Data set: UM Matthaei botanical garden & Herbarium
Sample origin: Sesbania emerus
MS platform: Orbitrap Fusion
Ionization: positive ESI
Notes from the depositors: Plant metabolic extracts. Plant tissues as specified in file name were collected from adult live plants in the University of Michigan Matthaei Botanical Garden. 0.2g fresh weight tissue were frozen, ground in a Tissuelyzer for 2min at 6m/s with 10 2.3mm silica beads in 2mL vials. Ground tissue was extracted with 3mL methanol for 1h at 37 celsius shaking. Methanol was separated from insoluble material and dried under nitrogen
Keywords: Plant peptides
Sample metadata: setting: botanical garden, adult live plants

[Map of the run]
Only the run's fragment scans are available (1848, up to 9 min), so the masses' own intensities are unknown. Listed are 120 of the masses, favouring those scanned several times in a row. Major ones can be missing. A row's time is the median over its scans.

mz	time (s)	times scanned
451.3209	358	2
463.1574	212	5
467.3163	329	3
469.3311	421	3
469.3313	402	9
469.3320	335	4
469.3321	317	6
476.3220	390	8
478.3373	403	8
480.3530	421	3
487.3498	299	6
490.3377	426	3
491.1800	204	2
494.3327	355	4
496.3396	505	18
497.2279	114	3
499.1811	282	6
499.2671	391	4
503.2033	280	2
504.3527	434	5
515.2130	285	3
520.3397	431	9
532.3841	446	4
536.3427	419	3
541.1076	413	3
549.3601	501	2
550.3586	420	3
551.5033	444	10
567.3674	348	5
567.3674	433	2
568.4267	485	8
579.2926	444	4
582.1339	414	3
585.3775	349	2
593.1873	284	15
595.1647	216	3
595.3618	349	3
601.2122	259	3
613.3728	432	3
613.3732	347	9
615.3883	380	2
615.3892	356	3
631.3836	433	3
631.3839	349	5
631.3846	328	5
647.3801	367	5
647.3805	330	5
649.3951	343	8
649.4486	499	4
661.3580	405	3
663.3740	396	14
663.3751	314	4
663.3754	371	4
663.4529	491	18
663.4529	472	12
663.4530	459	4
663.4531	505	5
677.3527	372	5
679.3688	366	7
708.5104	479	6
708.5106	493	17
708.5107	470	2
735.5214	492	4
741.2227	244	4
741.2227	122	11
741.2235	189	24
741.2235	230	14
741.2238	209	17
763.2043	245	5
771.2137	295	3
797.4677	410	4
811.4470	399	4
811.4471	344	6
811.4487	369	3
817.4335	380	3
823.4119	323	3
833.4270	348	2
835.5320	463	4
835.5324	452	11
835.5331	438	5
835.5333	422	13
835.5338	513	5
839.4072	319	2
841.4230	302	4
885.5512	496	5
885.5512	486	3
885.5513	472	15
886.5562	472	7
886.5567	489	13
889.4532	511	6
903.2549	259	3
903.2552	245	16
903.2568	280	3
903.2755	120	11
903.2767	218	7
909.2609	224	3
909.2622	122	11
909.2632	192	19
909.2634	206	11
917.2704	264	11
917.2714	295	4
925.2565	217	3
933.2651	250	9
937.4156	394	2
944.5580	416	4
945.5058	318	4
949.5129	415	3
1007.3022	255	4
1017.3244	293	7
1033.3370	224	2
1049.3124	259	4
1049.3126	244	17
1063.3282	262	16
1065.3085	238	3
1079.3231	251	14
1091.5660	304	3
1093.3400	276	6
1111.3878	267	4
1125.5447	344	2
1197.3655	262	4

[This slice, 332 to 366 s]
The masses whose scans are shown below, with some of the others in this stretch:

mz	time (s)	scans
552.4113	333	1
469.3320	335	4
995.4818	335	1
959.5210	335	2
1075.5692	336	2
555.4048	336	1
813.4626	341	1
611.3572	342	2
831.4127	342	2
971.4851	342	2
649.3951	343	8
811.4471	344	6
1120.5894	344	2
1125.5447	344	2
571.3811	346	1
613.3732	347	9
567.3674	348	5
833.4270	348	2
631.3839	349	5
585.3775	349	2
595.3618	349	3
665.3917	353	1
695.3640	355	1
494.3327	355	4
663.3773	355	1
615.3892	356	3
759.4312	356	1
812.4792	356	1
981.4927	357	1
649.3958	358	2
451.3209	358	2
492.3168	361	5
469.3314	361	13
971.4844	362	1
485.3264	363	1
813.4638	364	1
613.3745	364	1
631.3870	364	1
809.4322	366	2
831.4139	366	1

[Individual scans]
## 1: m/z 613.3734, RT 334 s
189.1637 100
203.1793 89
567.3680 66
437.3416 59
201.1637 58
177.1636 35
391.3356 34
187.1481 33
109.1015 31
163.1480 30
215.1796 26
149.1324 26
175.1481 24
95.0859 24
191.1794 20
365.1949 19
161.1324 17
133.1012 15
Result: Tentatively CC1(C)CCC2(C(=O)O)CCC3(C)C(=CCC4C5(C)CCC(OC6OC(C(=O)O)C(O)C(O)C6O)C(C)(CO)C5CCC43C)C2C1 or a related isomer (C36H56O10, [M+H-2H2O]+). Confidence 0.51. Likely class: Prenol lipids.
Peak assignments:
567.3680: C35H51O6+ (loss of CH2O2)
437.3416: C30H45O2+
391.3356: C29H43+
365.1949: C20H29O6+
215.1796: C16H23+
203.1793: C15H23+
201.1637: C15H21+
191.1794: C14H23+
189.1637: C14H21+
187.1481: C14H19+
177.1636: C13H21+
175.1481: C13H19+
163.1480: C12H19+
161.1324: C12H17+
149.1324: C11H17+
133.1012: C10H13+
109.1015: C8H13+
95.0859: C7H11+

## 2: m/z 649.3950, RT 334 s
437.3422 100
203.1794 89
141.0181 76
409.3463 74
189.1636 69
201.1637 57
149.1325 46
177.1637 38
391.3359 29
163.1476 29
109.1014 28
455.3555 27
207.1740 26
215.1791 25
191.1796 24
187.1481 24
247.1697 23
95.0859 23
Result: Comes out with scan 1, and the two masses fit one molecule, C36H56O10, as [M+H-2H2O]+ there and [M+H]+ here. CC1(C)CCC2(C(=O)O)CCC3(C)C(=CCC4C5(C)CCC(OC6OC(C(=O)O)C(O)C(O)C6O)C(C)(CO)C5CCC43C)C2C1 or a close isomer (C36H56O10, [M+H]+). Confidence 0.92. Likely class: Prenol lipids.
Candidates for C36H56O10 [M+H]+, with the chance of each:
CC1(C)CCC2(C(=O)O)CCC3(C)C(=CCC4C5(C)CCC(OC6OC(C(=O)O)C(O)C(O)C6O)C(C)(CO)C5CCC43C)C2C1 0.48
something else 0.52
Peak assignments:
437.3422: C30H45O2+
409.3463: C29H45O+
391.3359: C29H43+
247.1697: C16H23O2+
215.1791: C16H23+
207.1740: C14H23O+
203.1794: C15H23+
201.1637: C15H21+
191.1796: C14H23+
189.1636: C14H21+
187.1481: C14H19+
177.1637: C13H21+
163.1476: C12H19+
149.1325: C11H17+
141.0181: C6H5O4+
109.1014: C8H13+
95.0859: C7H11+

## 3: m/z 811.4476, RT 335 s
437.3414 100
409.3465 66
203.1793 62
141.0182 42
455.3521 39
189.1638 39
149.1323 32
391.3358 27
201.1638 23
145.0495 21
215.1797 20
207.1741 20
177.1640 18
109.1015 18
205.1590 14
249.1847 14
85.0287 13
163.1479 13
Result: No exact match. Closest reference: Cauloside C, CC1(C)CCC2(C(=O)O)CCC3(C)C(=CCC4C5(C)CCC(OC6OCC(O)C(O)C6OC6OC(CO)C(O)C(O)C6O)C(C)(CO)C5CCC43C)C2C1 ([M+H]+ 767.4576), shifted by +43.9898 (+CO2). 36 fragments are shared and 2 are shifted. That gives C42H66O15 ([M+H]+). Most simply a carboxyl group added, position undetermined. Treat the relationship as a lead only.
Peak assignments:
455.3521: C30H47O3+
437.3414: C30H45O2+
409.3465: C29H45O+
391.3358: C29H43+
249.1847: C16H25O2+
215.1797: C16H23+
207.1741: C14H23O+
203.1793: C15H23+
201.1638: C15H21+
189.1638: C14H21+
177.1640: C13H21+
163.1479: C12H19+
149.1323: C11H17+
145.0495: C6H9O4+
141.0182: C6H5O4+
109.1015: C8H13+
85.0287: C4H5O2+

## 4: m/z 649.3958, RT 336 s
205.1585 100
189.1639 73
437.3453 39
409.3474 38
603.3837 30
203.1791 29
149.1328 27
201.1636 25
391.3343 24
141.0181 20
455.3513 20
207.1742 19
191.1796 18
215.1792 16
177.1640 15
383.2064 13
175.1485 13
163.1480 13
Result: Comes out with scan 1, and the two masses fit one molecule, C36H56O10, as [M+H-2H2O]+ there and [M+H]+ here. Likely CC1(C)CCC2(C(=O)O)CCC3(C)C(=CCC4C5(C)CCC(OC6OC(C(=O)O)C(O)C(O)C6O)C(C)(CO)C5CCC43C)C2C1 or a close isomer (C36H56O10, [M+H]+). Confidence 0.80.
Candidates for C36H56O10 [M+H]+, with the chance of each:
CC1(C)CCC2(C(=O)O)CCC3(C)C(=CCC4C5(C)CCC(OC6OC(C(=O)O)C(O)C(O)C6O)C(C)(CO)C5CCC43C)C2C1 0.15
something else 0.85
Peak assignments:
455.3513: C30H47O3+
409.3474: C29H45O+
383.2064: C20H31O7+
215.1792: C16H23+
207.1742: C14H23O+
205.1585: C14H21O+
203.1791: C15H23+
201.1636: C15H21+
191.1796: C14H23+
189.1639: C14H21+
177.1640: C13H21+
175.1485: C13H19+
163.1480: C12H19+
149.1328: C11H17+
141.0181: C6H5O4+

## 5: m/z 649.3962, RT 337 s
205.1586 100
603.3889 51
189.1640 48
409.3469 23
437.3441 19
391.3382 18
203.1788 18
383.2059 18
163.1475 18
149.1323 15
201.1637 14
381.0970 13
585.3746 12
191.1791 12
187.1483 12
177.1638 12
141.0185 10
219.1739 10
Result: Comes out with scan 1, and the two masses fit one molecule, C36H56O10, as [M+H-2H2O]+ there and [M+H]+ here. Likely CC1(C)CCC2(C(=O)O)CCC3(C)C(=CCC4C5(C)CCC(OC6OC(C(=O)O)C(O)C(O)C6O)C(C)(CO)C5CCC43C)C2C1 or a close isomer (C36H56O10, [M+H]+). Confidence 0.80.
Candidates for C36H56O10 [M+H]+, with the chance of each:
CC1(C)CCC2(C(=O)O)CCC3(C)C(=CCC4C5(C)CCC(OC6OC(C(=O)O)C(O)C(O)C6O)C(C)(CO)C5CCC43C)C2C1 0.15
something else 0.85
Peak assignments:
603.3889: C35H55O8+ (loss of CH2O2)
409.3469: C29H45O+
383.2059: C20H31O7+
219.1739: C15H23O+
205.1586: C14H21O+
203.1788: C15H23+
201.1637: C15H21+
191.1791: C14H23+
189.1640: C14H21+
187.1483: C14H19+
177.1638: C13H21+
163.1475: C12H19+
149.1323: C11H17+
141.0185: C6H5O4+

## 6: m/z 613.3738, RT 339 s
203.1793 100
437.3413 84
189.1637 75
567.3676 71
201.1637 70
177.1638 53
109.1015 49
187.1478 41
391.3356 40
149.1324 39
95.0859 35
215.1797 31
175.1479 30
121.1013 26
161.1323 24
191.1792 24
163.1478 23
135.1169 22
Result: Appears at about the same time as scan 2, and together they fit one molecule, C36H56O10, as [M+H]+ there and [M+H-2H2O]+ here. The ion is then C36H53O8+.
Peak assignments:
567.3676: C35H51O6+ (loss of CH2O2)
437.3413: C30H45O2+
391.3356: C29H43+
215.1797: C16H23+
203.1793: C15H23+
201.1637: C15H21+
191.1792: C14H23+
189.1637: C14H21+
187.1478: C14H19+
177.1638: C13H21+
175.1479: C13H19+
163.1478: C12H19+
161.1323: C12H17+
149.1324: C11H17+
135.1169: C10H15+
121.1013: C9H13+
109.1015: C8H13+
95.0859: C7H11+

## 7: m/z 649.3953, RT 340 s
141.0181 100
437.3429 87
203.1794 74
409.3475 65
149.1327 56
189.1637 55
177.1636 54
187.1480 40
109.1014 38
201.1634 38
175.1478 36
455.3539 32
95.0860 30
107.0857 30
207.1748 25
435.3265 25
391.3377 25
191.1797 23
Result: Elutes with scan 1, and the two masses fit one molecule, C36H56O10, as [M+H-2H2O]+ there and [M+H]+ here. CC1(C)CCC2(C(=O)O)CCC3(C)C(=CCC4C5(C)CCC(OC6OC(C(=O)O)C(O)C(O)C6O)C(C)(CO)C5CCC43C)C2C1 or a close isomer (C36H56O10, [M+H]+). Confidence 0.90. Likely class: Prenol lipids.
Candidates for C36H56O10 [M+H]+, with the chance of each:
CC1(C)CCC2(C(=O)O)CCC3(C)C(=CCC4C5(C)CCC(OC6OC(C(=O)O)C(O)C(O)C6O)C(C)(CO)C5CCC43C)C2C1 0.47
something else 0.53
Peak assignments:
455.3539: C30H47O3+
437.3429: C30H45O2+
435.3265: C30H43O2+
409.3475: C29H45O+
207.1748: C14H23O+
203.1794: C15H23+
201.1634: C15H21+
191.1797: C14H23+
189.1637: C14H21+
187.1480: C14H19+
177.1636: C13H21+
175.1478: C13H19+
149.1327: C11H17+
141.0181: C6H5O4+
109.1014: C8H13+
107.0857: C8H11+
95.0860: C7H11+

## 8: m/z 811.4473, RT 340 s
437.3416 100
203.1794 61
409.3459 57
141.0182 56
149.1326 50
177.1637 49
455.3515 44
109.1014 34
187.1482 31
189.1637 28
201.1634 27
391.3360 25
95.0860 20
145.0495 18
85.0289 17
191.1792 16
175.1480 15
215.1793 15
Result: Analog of Cauloside C (CC1(C)CCC2(C(=O)O)CCC3(C)C(=CCC4C5(C)CCC(OC6OCC(O)C(O)C6OC6OC(CO)C(O)C(O)C6O)C(C)(CO)C5CCC43C)C2C1); mass difference +43.9898, +CO2. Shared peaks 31, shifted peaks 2. Formula C42H66O15, [M+H]+. Likely change: a carboxyl group added. Treat the relationship as a lead only.
Peak assignments:
455.3515: C30H47O3+
437.3416: C30H45O2+
409.3459: C29H45O+
391.3360: C29H43+
215.1793: C16H23+
203.1794: C15H23+
201.1634: C15H21+
191.1792: C14H23+
189.1637: C14H21+
187.1482: C14H19+
177.1637: C13H21+
175.1480: C13H19+
149.1326: C11H17+
145.0495: C6H9O4+
141.0182: C6H5O4+
109.1014: C8H13+
95.0860: C7H11+
85.0289: C4H5O2+

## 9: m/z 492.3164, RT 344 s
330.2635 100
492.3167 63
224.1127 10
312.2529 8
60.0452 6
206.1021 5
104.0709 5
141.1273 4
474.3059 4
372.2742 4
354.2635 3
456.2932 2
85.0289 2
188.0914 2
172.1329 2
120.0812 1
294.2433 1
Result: Best ion formula, uncertain: C24H46NO9+. Confidence 0.68. Likely class: Fatty Acyls.
Peak assignments:
492.3167: C24H46NO9+ precursor
474.3059: C24H44NO8+ (loss of H2O)
330.2635: C18H36NO4+
312.2529: C18H34NO3+
224.1127: C8H18NO6+
206.1021: C8H16NO5+
141.1273: C9H17O+
104.0709: C4H10NO2+
60.0452: C2H6NO+

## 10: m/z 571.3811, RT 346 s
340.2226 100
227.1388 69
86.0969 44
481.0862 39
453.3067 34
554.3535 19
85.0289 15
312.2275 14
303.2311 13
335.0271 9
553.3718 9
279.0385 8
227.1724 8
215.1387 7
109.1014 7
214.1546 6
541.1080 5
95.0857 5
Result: C27H51N6O7+; most likely C27H50N6O7 as [M+H]+. No structure assigned. Confidence 0.95.
Peak assignments:
554.3535: C27H48N5O7+ (loss of NH3)
553.3718: C27H49N6O6+ (loss of H2O)
453.3067: C23H41N4O5+
340.2226: C17H30N3O4+
312.2275: C16H30N3O3+
303.2311: C20H31O2+
227.1388: C11H19N2O3+
215.1387: C10H19N2O3+
214.1546: C10H20N3O2+
109.1014: C8H13+
95.0857: C7H11+
86.0969: C5H12N+
85.0289: C4H5O2+

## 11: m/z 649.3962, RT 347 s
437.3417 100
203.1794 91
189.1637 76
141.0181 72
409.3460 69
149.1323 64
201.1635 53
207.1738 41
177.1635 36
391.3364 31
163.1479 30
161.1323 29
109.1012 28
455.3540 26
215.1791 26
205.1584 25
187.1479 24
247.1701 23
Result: This mass peaks at the same time as that of scan 1, and together they fit one molecule, C36H56O10, as [M+H-2H2O]+ there and [M+H]+ here. CC1(C)CCC2(C(=O)O)CCC3(C)C(=CCC4C5(C)CCC(OC6OC(C(=O)O)C(O)C(O)C6O)C(C)(CO)C5CCC43C)C2C1 or a close isomer (C36H56O10, [M+H]+). Confidence 0.92. Likely class: Prenol lipids.
Candidates for C36H56O10 [M+H]+, with the chance of each:
CC1(C)CCC2(C(=O)O)CCC3(C)C(=CCC4C5(C)CCC(OC6OC(C(=O)O)C(O)C(O)C6O)C(C)(CO)C5CCC43C)C2C1 0.48
something else 0.52
Peak assignments:
455.3540: C30H47O3+
437.3417: C30H45O2+
409.3460: C29H45O+
391.3364: C29H43+
247.1701: C16H23O2+
215.1791: C16H23+
207.1738: C14H23O+
205.1584: C14H21O+
203.1794: C15H23+
201.1635: C15H21+
189.1637: C14H21+
187.1479: C14H19+
177.1635: C13H21+
163.1479: C12H19+
161.1323: C12H17+
149.1323: C11H17+
141.0181: C6H5O4+
109.1012: C8H13+

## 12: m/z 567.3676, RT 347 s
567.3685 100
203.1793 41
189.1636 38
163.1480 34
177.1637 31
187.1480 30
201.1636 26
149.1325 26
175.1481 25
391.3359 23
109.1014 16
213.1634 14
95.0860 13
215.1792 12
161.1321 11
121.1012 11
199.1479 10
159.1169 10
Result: Composition C35H51O6+; not identified further. Confidence 0.97.
Peak assignments:
567.3685: C35H51O6+ precursor
391.3359: C29H43+
215.1792: C16H23+
213.1634: C16H21+
203.1793: C15H23+
201.1636: C15H21+
199.1479: C15H19+
189.1636: C14H21+
187.1480: C14H19+
177.1637: C13H21+
175.1481: C13H19+
163.1480: C12H19+
161.1321: C12H17+
159.1169: C12H15+
149.1325: C11H17+
121.1012: C9H13+
109.1014: C8H13+
95.0860: C7H11+

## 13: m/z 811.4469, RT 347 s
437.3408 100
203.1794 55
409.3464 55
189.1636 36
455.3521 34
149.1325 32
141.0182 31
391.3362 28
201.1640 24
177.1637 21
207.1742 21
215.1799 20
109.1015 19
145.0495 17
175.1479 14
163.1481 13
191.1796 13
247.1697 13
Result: Level 3: related to the [M+H]+ ion of Cauloside C, CC1(C)CCC2(C(=O)O)CCC3(C)C(=CCC4C5(C)CCC(OC6OCC(O)C(O)C6OC6OC(CO)C(O)C(O)C6O)C(C)(CO)C5CCC43C)C2C1, with +CO2 (+43.9898 Da). 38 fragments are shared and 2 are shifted. Ion C42H67O15+, neutral C42H66O15. Suggests a carboxyl group added.
Peak assignments:
455.3521: C30H47O3+
437.3408: C30H45O2+
409.3464: C29H45O+
391.3362: C29H43+
247.1697: C16H23O2+
215.1799: C16H23+
207.1742: C14H23O+
203.1794: C15H23+
201.1640: C15H21+
191.1796: C14H23+
189.1636: C14H21+
177.1637: C13H21+
175.1479: C13H19+
163.1481: C12H19+
149.1325: C11H17+
145.0495: C6H9O4+
141.0182: C6H5O4+
109.1015: C8H13+

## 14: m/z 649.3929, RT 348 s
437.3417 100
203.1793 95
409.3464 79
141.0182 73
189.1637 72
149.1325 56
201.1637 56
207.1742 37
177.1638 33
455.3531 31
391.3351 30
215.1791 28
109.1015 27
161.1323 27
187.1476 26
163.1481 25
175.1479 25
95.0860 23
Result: This mass peaks at the same time as that of scan 1, and together they fit one molecule, C36H56O10, as [M+H-2H2O]+ there and [M+H]+ here. CC1(C)CCC2(C(=O)O)CCC3(C)C(=CCC4C5(C)CCC(OC6OC(C(=O)O)C(O)C(O)C6O)C(C)(CO)C5CCC43C)C2C1 or a close isomer (C36H56O10, [M+H]+). Confidence 0.92. Likely class: Prenol lipids.
Candidates for C36H56O10 [M+H]+, with the chance of each:
CC1(C)CCC2(C(=O)O)CCC3(C)C(=CCC4C5(C)CCC(OC6OC(C(=O)O)C(O)C(O)C6O)C(C)(CO)C5CCC43C)C2C1 0.48
something else 0.52
Peak assignments:
455.3531: C30H47O3+
437.3417: C30H45O2+
409.3464: C29H45O+
391.3351: C29H43+
215.1791: C16H23+
207.1742: C14H23O+
203.1793: C15H23+
201.1637: C15H21+
189.1637: C14H21+
187.1476: C14H19+
177.1638: C13H21+
175.1479: C13H19+
163.1481: C12H19+
161.1323: C12H17+
149.1325: C11H17+
141.0182: C6H5O4+
109.1015: C8H13+
95.0860: C7H11+

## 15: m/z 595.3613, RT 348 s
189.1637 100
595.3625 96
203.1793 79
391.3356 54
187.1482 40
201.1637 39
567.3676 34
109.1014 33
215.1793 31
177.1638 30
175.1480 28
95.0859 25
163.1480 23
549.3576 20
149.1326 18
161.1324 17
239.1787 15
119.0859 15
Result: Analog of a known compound (CC(=O)OCC1(C)C(OC(C)=O)CCC2(C)CC3CCC4C(=CC(=O)C5C(C)(C)C(OC(C)=O)CCC45C)CC3(C)CC21); mass difference -4.0313, -H4. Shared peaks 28, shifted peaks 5. Likely C36H50O7, observed as [M+H]+. The scaffold is a hypothesis.
Peak assignments:
595.3625: C36H51O7+ precursor
215.1793: C16H23+
203.1793: C15H23+
201.1637: C15H21+
189.1637: C14H21+
187.1482: C14H19+
177.1638: C13H21+
175.1480: C13H19+
163.1480: C12H19+
161.1324: C12H17+
149.1326: C11H17+
119.0859: C9H11+
109.1014: C8H13+
95.0859: C7H11+

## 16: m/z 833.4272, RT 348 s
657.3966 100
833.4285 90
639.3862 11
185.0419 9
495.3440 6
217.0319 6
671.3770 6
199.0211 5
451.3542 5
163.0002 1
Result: This mass peaks at the same time as that of scan 3, and the two masses fit one molecule, C42H66O15, as [M+H]+ there and [M+Na]+ here. Ilexoside xlviii, CC1(C)CCC2(C(=O)OC3OC(CO)C(O)C(O)C3O)CCC3(C)C(=CCC4C5(C)CCC(OC6OC(C(=O)O)C(O)C(O)C6O)C(C)(CO)C5CCC43C)C2C1 or a close isomer (C42H66O15, [M+Na]+). Confidence 1.00. Likely class: Prenol lipids.
Candidates for C42H66O15 [M+Na]+, with the chance of each:
Ilexoside xlviii, CC1(C)CCC2(C(=O)OC3OC(CO)C(O)C(O)C3O)CCC3(C)C(=CCC4C5(C)CCC(OC6OC(C(=O)O)C(O)C(O)C6O)C(C)(CO)C5CCC43C)C2C1 0.11
Cynarasaponin C, CC1CCC2(C(=O)OC3OC(CO)C(O)C(O)C3O)CCC3(C)C(=CCC4C5(C)CCC(OC6OC(C(=O)O)C(O)C(O)C6O)C(C)(CO)C5CCC43C)C2C1C 0.04
something else 0.85
Peak assignments:
833.4285: C42H66NaO15+ precursor
671.3770: C36H56NaO10+
657.3966: C36H58NaO9+
639.3862: C36H56NaO8+
495.3440: C30H48NaO4+
451.3542: C29H48NaO2+
217.0319: C6H10NaO7+
199.0211: C6H8NaO6+
185.0419: C6H10NaO5+

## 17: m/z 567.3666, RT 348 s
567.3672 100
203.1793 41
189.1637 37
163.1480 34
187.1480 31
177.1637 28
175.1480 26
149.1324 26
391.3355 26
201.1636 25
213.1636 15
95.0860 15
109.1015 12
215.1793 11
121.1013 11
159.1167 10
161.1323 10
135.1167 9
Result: Composition C35H51O6+; not identified further. Confidence 0.97.
Peak assignments:
567.3672: C35H51O6+ precursor
391.3355: C29H43+
215.1793: C16H23+
213.1636: C16H21+
203.1793: C15H23+
201.1636: C15H21+
189.1637: C14H21+
187.1480: C14H19+
177.1637: C13H21+
175.1480: C13H19+
163.1480: C12H19+
161.1323: C12H17+
159.1167: C12H15+
149.1324: C11H17+
135.1167: C10H15+
121.1013: C9H13+
109.1015: C8H13+
95.0860: C7H11+

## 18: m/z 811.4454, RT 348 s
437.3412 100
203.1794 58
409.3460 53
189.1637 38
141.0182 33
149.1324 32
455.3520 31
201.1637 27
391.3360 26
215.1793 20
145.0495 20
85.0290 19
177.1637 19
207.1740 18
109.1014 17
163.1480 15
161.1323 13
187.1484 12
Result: Comes out with scan 16, and together they fit one molecule, C42H66O15, as [M+Na]+ there and [M+H]+ here. So this ion is probably C42H67O15+.
Peak assignments:
455.3520: C30H47O3+
437.3412: C30H45O2+
409.3460: C29H45O+
391.3360: C29H43+
215.1793: C16H23+
207.1740: C14H23O+
203.1794: C15H23+
201.1637: C15H21+
189.1637: C14H21+
187.1484: C14H19+
177.1637: C13H21+
163.1480: C12H19+
161.1323: C12H17+
149.1324: C11H17+
145.0495: C6H9O4+
141.0182: C6H5O4+
109.1014: C8H13+
85.0290: C4H5O2+

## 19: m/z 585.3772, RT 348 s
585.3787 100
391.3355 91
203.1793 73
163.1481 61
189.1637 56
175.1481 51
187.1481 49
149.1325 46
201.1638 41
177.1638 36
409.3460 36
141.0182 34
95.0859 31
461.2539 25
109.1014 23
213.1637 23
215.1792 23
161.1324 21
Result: Level 3: related to the [M+H]+ ion of a known compound, CC(=O)OCC1(C)C(OC(C)=O)CCC2(C)CC3CCC4=C(CC(=O)C5C4(C)CCC(OC(C)=O)C5(C)C)CC3(C)CC21, with -CH2 (-14.0157 Da). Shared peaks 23, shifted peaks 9. Ion C35H53O7+, neutral C35H52O7. Treat the relationship as a lead only.
Peak assignments:
585.3787: C35H53O7+ precursor
409.3460: C29H45O+
391.3355: C29H43+
215.1792: C16H23+
213.1637: C16H21+
203.1793: C15H23+
201.1638: C15H21+
189.1637: C14H21+
187.1481: C14H19+
177.1638: C13H21+
175.1481: C13H19+
163.1481: C12H19+
161.1324: C12H17+
149.1325: C11H17+
141.0182: C6H5O4+
109.1014: C8H13+
95.0859: C7H11+

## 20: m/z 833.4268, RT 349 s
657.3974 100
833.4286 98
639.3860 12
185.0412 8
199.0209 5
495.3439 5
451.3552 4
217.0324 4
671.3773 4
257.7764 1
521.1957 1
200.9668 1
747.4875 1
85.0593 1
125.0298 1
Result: This mass peaks at the same time as that of scan 3, and the two masses fit one molecule, C42H66O15, as [M+H]+ there and [M+Na]+ here. Ilexoside xlviii, CC1(C)CCC2(C(=O)OC3OC(CO)C(O)C(O)C3O)CCC3(C)C(=CCC4C5(C)CCC(OC6OC(C(=O)O)C(O)C(O)C6O)C(C)(CO)C5CCC43C)C2C1 or a close isomer (C42H66O15, [M+Na]+). Confidence 1.00. Likely class: Prenol lipids.
Candidates for C42H66O15 [M+Na]+, with the chance of each:
Ilexoside xlviii, CC1(C)CCC2(C(=O)OC3OC(CO)C(O)C(O)C3O)CCC3(C)C(=CCC4C5(C)CCC(OC6OC(C(=O)O)C(O)C(O)C6O)C(C)(CO)C5CCC43C)C2C1 0.11
Cynarasaponin C, CC1CCC2(C(=O)OC3OC(CO)C(O)C(O)C3O)CCC3(C)C(=CCC4C5(C)CCC(OC6OC(C(=O)O)C(O)C(O)C6O)C(C)(CO)C5CCC43C)C2C1C 0.04
something else 0.85
Peak assignments:
833.4286: C42H66NaO15+ precursor
657.3974: C36H58NaO9+
639.3860: C36H56NaO8+
495.3439: C30H48NaO4+
199.0209: C6H8NaO6+
185.0412: C6H10NaO5+

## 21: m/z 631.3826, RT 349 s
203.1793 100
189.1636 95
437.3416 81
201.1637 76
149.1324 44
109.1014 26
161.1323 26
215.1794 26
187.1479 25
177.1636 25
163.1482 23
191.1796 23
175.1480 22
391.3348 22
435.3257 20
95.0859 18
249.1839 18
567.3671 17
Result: This mass peaks at the same time as that of scan 1, and the two masses fit one molecule, C36H56O10, as [M+H-2H2O]+ there and [M+H-H2O]+ here. Tentatively CC1(C)CCC2(C(=O)O)CCC3(C)C(=CCC4C5(C)CCC(OC6OC(C(=O)O)C(O)C(O)C6O)C(C)(CO)C5CCC43C)C2C1 or a related isomer (C36H56O10, [M+H-H2O]+). Confidence 0.58.
Candidates for C36H56O10 [M+H-H2O]+, with the chance of each:
CC1(C)CCC2(C(=O)O)CCC3(C)C(=CCC4C5(C)CCC(OC6OC(C(=O)O)C(O)C(O)C6O)C(C)(CO)C5CCC43C)C2C1 0.27
something else 0.73
Peak assignments:
567.3671: C35H51O6+ (loss of CH2O2 + H2O)
437.3416: C30H45O2+
435.3257: C30H43O2+
391.3348: C29H43+
215.1794: C16H23+
203.1793: C15H23+
201.1637: C15H21+
191.1796: C14H23+
189.1636: C14H21+
187.1479: C14H19+
177.1636: C13H21+
175.1480: C13H19+
163.1482: C12H19+
161.1323: C12H17+
149.1324: C11H17+
109.1014: C8H13+
95.0859: C7H11+

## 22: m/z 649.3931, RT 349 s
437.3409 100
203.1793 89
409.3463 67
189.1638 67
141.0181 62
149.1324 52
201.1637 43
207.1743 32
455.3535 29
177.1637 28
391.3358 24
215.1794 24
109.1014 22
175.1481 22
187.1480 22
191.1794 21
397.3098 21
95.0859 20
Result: This mass peaks at the same time as that of scan 1, and together they fit one molecule, C36H56O10, as [M+H-2H2O]+ there and [M+H]+ here. CC1(C)CCC2(C(=O)O)CCC3(C)C(=CCC4C5(C)CCC(OC6OC(C(=O)O)C(O)C(O)C6O)C(C)(CO)C5CCC43C)C2C1 or a close isomer (C36H56O10, [M+H]+). Confidence 0.92. Likely class: Prenol lipids.
Candidates for C36H56O10 [M+H]+, with the chance of each:
CC1(C)CCC2(C(=O)O)CCC3(C)C(=CCC4C5(C)CCC(OC6OC(C(=O)O)C(O)C(O)C6O)C(C)(CO)C5CCC43C)C2C1 0.48
something else 0.52
Peak assignments:
455.3535: C30H47O3+
437.3409: C30H45O2+
409.3463: C29H45O+
397.3098: C27H41O2+
391.3358: C29H43+
215.1794: C16H23+
207.1743: C14H23O+
203.1793: C15H23+
201.1637: C15H21+
191.1794: C14H23+
189.1638: C14H21+
187.1480: C14H19+
177.1637: C13H21+
175.1481: C13H19+
149.1324: C11H17+
141.0181: C6H5O4+
109.1014: C8H13+
95.0859: C7H11+

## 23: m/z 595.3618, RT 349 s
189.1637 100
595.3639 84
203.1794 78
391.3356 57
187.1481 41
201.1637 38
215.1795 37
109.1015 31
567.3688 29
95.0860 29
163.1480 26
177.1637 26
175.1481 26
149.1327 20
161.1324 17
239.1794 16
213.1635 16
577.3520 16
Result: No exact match. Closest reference: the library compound, CC(=O)OCC1(C)C(OC(C)=O)CCC2(C)CC3CCC4=C(CC(=O)C5C4(C)CCC(OC(C)=O)C5(C)C)CC3(C)CC21 ([M+H]+ 599.3942), shifted by -4.0313 (-H4). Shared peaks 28, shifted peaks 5. Likely C36H50O7, observed as [M+H]+. Treat the relationship as a lead only.
Peak assignments:
595.3639: C36H51O7+ precursor
577.3520: C36H49O6+ (loss of H2O)
215.1795: C16H23+
213.1635: C16H21+
203.1794: C15H23+
201.1637: C15H21+
189.1637: C14H21+
187.1481: C14H19+
177.1637: C13H21+
175.1481: C13H19+
163.1480: C12H19+
161.1324: C12H17+
149.1327: C11H17+
109.1015: C8H13+
95.0860: C7H11+

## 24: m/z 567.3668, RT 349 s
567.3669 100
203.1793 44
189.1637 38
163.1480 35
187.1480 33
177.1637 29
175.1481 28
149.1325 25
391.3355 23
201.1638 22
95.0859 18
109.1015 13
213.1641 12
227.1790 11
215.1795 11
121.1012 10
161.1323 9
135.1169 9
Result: Appears at about the same time as scan 19, and the two masses fit one molecule, C35H52O7, as [M+H]+ there and [M+H-H2O]+ here. That would make the ion C35H51O6+.
Peak assignments:
567.3669: C35H51O6+ precursor
391.3355: C29H43+
227.1790: C17H23+
215.1795: C16H23+
213.1641: C16H21+
203.1793: C15H23+
201.1638: C15H21+
189.1637: C14H21+
187.1480: C14H19+
177.1637: C13H21+
175.1481: C13H19+
163.1480: C12H19+
161.1323: C12H17+
149.1325: C11H17+
135.1169: C10H15+
121.1012: C9H13+
109.1015: C8H13+
95.0859: C7H11+

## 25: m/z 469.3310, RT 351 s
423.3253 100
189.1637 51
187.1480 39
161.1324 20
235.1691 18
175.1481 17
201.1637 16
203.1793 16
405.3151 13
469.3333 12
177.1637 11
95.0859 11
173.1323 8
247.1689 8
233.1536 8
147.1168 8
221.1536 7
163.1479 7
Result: Level 3: related to the [M+H]+ ion of Hederagenin, CC1(C)CCC2(C(=O)O)CCC3(C)C(=CCC4C5(C)CCC(O)C(C)(CO)C5CCC43C)C2C1, with -H4 (-4.0313 Da). 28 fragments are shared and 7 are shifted. That gives C30H44O4 ([M+H]+). Likely change: four fewer hydrogens (two more double bonds or rings). The link is tentative.
Peak assignments:
469.3333: C30H45O4+ precursor
423.3253: C29H43O2+ (loss of CH2O2)
405.3151: C29H41O+ (loss of CH2O2 + H2O)
247.1689: C16H23O2+
203.1793: C15H23+
201.1637: C15H21+
189.1637: C14H21+
187.1480: C14H19+
177.1637: C13H21+
175.1481: C13H19+
173.1323: C13H17+
163.1479: C12H19+
161.1324: C12H17+
147.1168: C11H15+
95.0859: C7H11+

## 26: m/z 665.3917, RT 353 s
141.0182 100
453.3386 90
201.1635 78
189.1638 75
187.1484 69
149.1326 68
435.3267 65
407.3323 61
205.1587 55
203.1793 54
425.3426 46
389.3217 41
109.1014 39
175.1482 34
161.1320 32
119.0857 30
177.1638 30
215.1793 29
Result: C36H57O11+; most likely C36H56O11 as [M+H]+. No structure assigned. Confidence 0.93.
Peak assignments:
435.3267: C30H43O2+
425.3426: C29H45O2+
407.3323: C29H43O+
389.3217: C29H41+
215.1793: C16H23+
205.1587: C14H21O+
203.1793: C15H23+
201.1635: C15H21+
189.1638: C14H21+
187.1484: C14H19+
177.1638: C13H21+
175.1482: C13H19+
161.1320: C12H17+
149.1326: C11H17+
141.0182: C6H5O4+
119.0857: C9H11+
109.1014: C8H13+

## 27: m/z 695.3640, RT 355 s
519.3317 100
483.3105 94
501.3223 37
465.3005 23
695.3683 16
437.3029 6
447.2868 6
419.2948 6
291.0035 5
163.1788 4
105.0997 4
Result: Composition C36H55O13+; not identified further. Confidence 0.97.
Peak assignments:
695.3683: C36H55O13+ precursor
519.3317: C30H47O7+
501.3223: C30H45O6+
483.3105: C30H43O5+
465.3005: C30H41O4+
419.2948: C29H39O2+

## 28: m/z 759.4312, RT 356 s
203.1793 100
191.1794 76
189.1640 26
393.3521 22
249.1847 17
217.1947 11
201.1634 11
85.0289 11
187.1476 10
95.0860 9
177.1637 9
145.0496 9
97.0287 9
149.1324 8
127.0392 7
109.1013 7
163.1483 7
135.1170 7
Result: Composition C42H63O12+; not identified further. Confidence 0.90. Likely class: Prenol lipids.
Peak assignments:
393.3521: C29H45+
249.1847: C16H25O2+
217.1947: C16H25+
203.1793: C15H23+
201.1634: C15H21+
191.1794: C14H23+
189.1640: C14H21+
187.1476: C14H19+
177.1637: C13H21+
163.1483: C12H19+
149.1324: C11H17+
145.0496: C6H9O4+
135.1170: C10H15+
127.0392: C6H7O3+
109.1013: C8H13+
97.0287: C5H5O2+
95.0860: C7H11+
85.0289: C4H5O2+

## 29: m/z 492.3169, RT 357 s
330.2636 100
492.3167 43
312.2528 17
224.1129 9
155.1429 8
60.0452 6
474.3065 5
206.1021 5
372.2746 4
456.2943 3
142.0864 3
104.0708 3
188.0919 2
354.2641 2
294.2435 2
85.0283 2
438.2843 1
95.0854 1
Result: Best ion formula, uncertain: C24H46NO9+. Confidence 0.68. Likely class: Fatty Acyls.
Peak assignments:
492.3167: C24H46NO9+ precursor
474.3065: C24H44NO8+ (loss of H2O)
372.2746: C20H38NO5+
330.2636: C18H36NO4+
312.2528: C18H34NO3+
224.1129: C8H18NO6+
206.1021: C8H16NO5+
155.1429: C10H19O+
60.0452: C2H6NO+

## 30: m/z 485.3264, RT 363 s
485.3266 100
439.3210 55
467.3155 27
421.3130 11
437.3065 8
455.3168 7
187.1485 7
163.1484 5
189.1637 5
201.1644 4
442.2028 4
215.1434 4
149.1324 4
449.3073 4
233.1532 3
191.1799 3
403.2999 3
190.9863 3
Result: Composition C30H45O5+; not identified further. May be an in-source fragment. Confidence 1.00.
Peak assignments:
485.3266: C30H45O5+ precursor
467.3155: C30H43O4+ (loss of H2O)
455.3168: C29H43O4+ (loss of CH2O)
439.3210: C29H43O3+ (loss of CH2O2)
437.3065: C29H41O3+ (loss of CH4O2)
403.2999: C29H39O+
233.1532: C15H21O2+
215.1434: C15H19O+
201.1644: C15H21+
191.1799: C14H23+
189.1637: C14H21+
187.1485: C14H19+
163.1484: C12H19+
149.1324: C11H17+

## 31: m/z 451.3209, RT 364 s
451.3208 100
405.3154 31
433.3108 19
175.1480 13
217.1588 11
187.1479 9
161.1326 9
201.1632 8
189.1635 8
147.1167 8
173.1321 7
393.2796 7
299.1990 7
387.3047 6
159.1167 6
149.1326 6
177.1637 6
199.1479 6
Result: This mass peaks at the same time as that of scan 25, and the two masses fit one molecule, C30H44O4, as [M+H]+ there and [M+H-H2O]+ here. Going by this scan only: Formula C30H42O3, ion [M+H]+. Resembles Dysolenticin B (CC(C)=CC1C=C(C2CCC3(C)C4=CCC5C(C)(C)C(=O)CCC5(C)C4CCC23C)C(=O)O1) but not peak for peak; possibly an isomer. Compound class: Prenol lipids.
Peak assignments:
451.3208: C30H43O3+ precursor
433.3108: C30H41O2+ (loss of H2O)
405.3154: C29H41O+ (loss of CH2O2)
387.3047: C29H39+ (loss of CH2O2 + H2O)
217.1588: C15H21O+
201.1632: C15H21+
199.1479: C15H19+
189.1635: C14H21+
187.1479: C14H19+
177.1637: C13H21+
175.1480: C13H19+
173.1321: C13H17+
161.1326: C12H17+
159.1167: C12H15+
149.1326: C11H17+
147.1167: C11H15+

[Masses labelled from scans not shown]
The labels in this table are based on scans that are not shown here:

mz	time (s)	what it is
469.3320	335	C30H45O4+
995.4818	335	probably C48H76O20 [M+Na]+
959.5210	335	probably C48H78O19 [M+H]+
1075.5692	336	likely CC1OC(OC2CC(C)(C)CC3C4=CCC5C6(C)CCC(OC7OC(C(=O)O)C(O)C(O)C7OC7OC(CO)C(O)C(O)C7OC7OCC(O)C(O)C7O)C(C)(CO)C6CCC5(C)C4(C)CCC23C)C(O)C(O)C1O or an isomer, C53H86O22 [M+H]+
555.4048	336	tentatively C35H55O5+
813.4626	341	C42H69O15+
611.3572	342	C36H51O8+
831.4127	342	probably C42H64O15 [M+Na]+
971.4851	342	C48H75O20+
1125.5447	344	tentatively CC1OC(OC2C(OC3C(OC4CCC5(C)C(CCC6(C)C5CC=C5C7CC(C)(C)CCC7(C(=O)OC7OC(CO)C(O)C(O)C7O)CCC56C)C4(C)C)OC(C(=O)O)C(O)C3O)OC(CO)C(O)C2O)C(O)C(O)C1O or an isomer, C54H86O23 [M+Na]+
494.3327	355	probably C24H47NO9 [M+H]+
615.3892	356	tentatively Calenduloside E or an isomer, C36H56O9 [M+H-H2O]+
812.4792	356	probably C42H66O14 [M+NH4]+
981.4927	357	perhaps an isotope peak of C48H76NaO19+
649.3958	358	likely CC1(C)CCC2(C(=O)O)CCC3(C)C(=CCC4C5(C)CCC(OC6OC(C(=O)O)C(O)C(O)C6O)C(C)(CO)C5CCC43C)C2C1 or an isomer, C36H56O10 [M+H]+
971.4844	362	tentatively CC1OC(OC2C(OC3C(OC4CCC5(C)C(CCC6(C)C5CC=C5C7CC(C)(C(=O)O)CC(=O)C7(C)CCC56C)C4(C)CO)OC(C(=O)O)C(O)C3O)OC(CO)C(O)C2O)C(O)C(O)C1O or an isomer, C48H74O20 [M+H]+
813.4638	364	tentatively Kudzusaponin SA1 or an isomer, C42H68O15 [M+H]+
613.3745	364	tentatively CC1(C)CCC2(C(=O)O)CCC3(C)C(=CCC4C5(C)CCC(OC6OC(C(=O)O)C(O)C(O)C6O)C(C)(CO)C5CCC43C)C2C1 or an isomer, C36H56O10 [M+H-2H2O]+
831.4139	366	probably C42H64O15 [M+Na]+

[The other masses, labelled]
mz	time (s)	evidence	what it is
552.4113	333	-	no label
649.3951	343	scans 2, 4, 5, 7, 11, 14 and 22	CC1(C)CCC2(C(=O)O)CCC3(C)C(=CCC4C5(C)CCC(OC6OC(C(=O)O)C(O)C(O)C6O)C(C)(CO)C5CCC43C)C2C1 or an isomer, C36H56O10 [M+H]+
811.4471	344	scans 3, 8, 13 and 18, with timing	probably [M+H]+ of the molecule that gives 833.4270 (Ilexoside xlviii or an isomer)
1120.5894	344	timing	probably [M+NH4]+ of the molecule that gives 1125.5447 (C54H86O23)
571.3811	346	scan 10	probably C27H50N6O7 [M+H]+
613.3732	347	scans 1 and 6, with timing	probably [M+H-2H2O]+ of the molecule that gives 649.3951 (C36H56O10)
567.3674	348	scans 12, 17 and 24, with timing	probably [M+H-H2O]+ of the molecule that gives 585.3775 (C35H52O7)
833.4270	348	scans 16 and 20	Ilexoside xlviii or an isomer, C42H66O15 [M+Na]+
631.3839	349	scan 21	tentatively CC1(C)CCC2(C(=O)O)CCC3(C)C(=CCC4C5(C)CCC(OC6OC(C(=O)O)C(O)C(O)C6O)C(C)(CO)C5CCC43C)C2C1 or an isomer, C36H56O10 [M+H-H2O]+
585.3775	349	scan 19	probably C35H52O7 [M+H]+
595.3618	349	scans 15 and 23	probably C36H50O7 [M+H]+
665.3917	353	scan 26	probably C36H56O11 [M+H]+
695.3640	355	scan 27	C36H55O13+
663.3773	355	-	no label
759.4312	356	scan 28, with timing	probably [M+H-2H2O]+ of the molecule that gives 812.4792 (C42H66O14)
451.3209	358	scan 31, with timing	tentatively Dysolenticin B or an isomer, C30H42O3 [M+H]+, though it may just be [M+H-H2O]+ of the molecule that gives 469.3314 (C30H44O4)
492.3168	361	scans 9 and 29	tentatively C24H46NO9+
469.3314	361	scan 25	probably C30H44O4 [M+H]+
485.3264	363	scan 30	C30H45O5+
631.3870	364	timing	probably [M+H-H2O]+ of the molecule that gives 613.3745 (C36H56O10)
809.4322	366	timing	probably [M+H]+ of the molecule that gives 831.4139 (C42H64O15)

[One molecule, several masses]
- At 343 s, 2 masses probably come from one molecule, CC1(C)CCC2(C(=O)O)CCC3(C)C(=CCC4C5(C)CCC(OC6OC(C(=O)O)C(O)C(O)C6O)C(C)(CO)C5CCC43C)C2C1 or an isomer (C36H56O10): 649.3951 [M+H]+ and 613.3732 [M+H-2H2O]+.
- At 344 s, 2 masses probably come from one molecule, tentatively CC1OC(OC2C(OC3C(OC4CCC5(C)C(CCC6(C)C5CC=C5C7CC(C)(C)CCC7(C(=O)OC7OC(CO)C(O)C(O)C7O)CCC56C)C4(C)C)OC(C(=O)O)C(O)C3O)OC(CO)C(O)C2O)C(O)C(O)C1O or an isomer (C54H86O23): 1125.5447 [M+Na]+ and 1120.5894 [M+NH4]+.
- At 348 s, 2 masses probably come from one molecule, Ilexoside xlviii or an isomer (C42H66O15): 833.4270 [M+Na]+ and 811.4471 [M+H]+.
- At 349 s, 2 masses probably come from one molecule, C35H52O7: 585.3775 [M+H]+ and 567.3674 [M+H-H2O]+.
- At 356 s, 2 masses probably come from one molecule, C42H66O14: 812.4792 [M+NH4]+ and 759.4312 [M+H-2H2O]+.
- At 364 s, 2 masses probably come from one molecule, tentatively CC1(C)CCC2(C(=O)O)CCC3(C)C(=CCC4C5(C)CCC(OC6OC(C(=O)O)C(O)C(O)C6O)C(C)(CO)C5CCC43C)C2C1 or an isomer (C36H56O10): 613.3745 [M+H-2H2O]+ and 631.3870 [M+H-H2O]+.
- At 366 s, 2 masses probably come from one molecule, C42H64O15: 831.4139 [M+Na]+ and 809.4322 [M+H]+.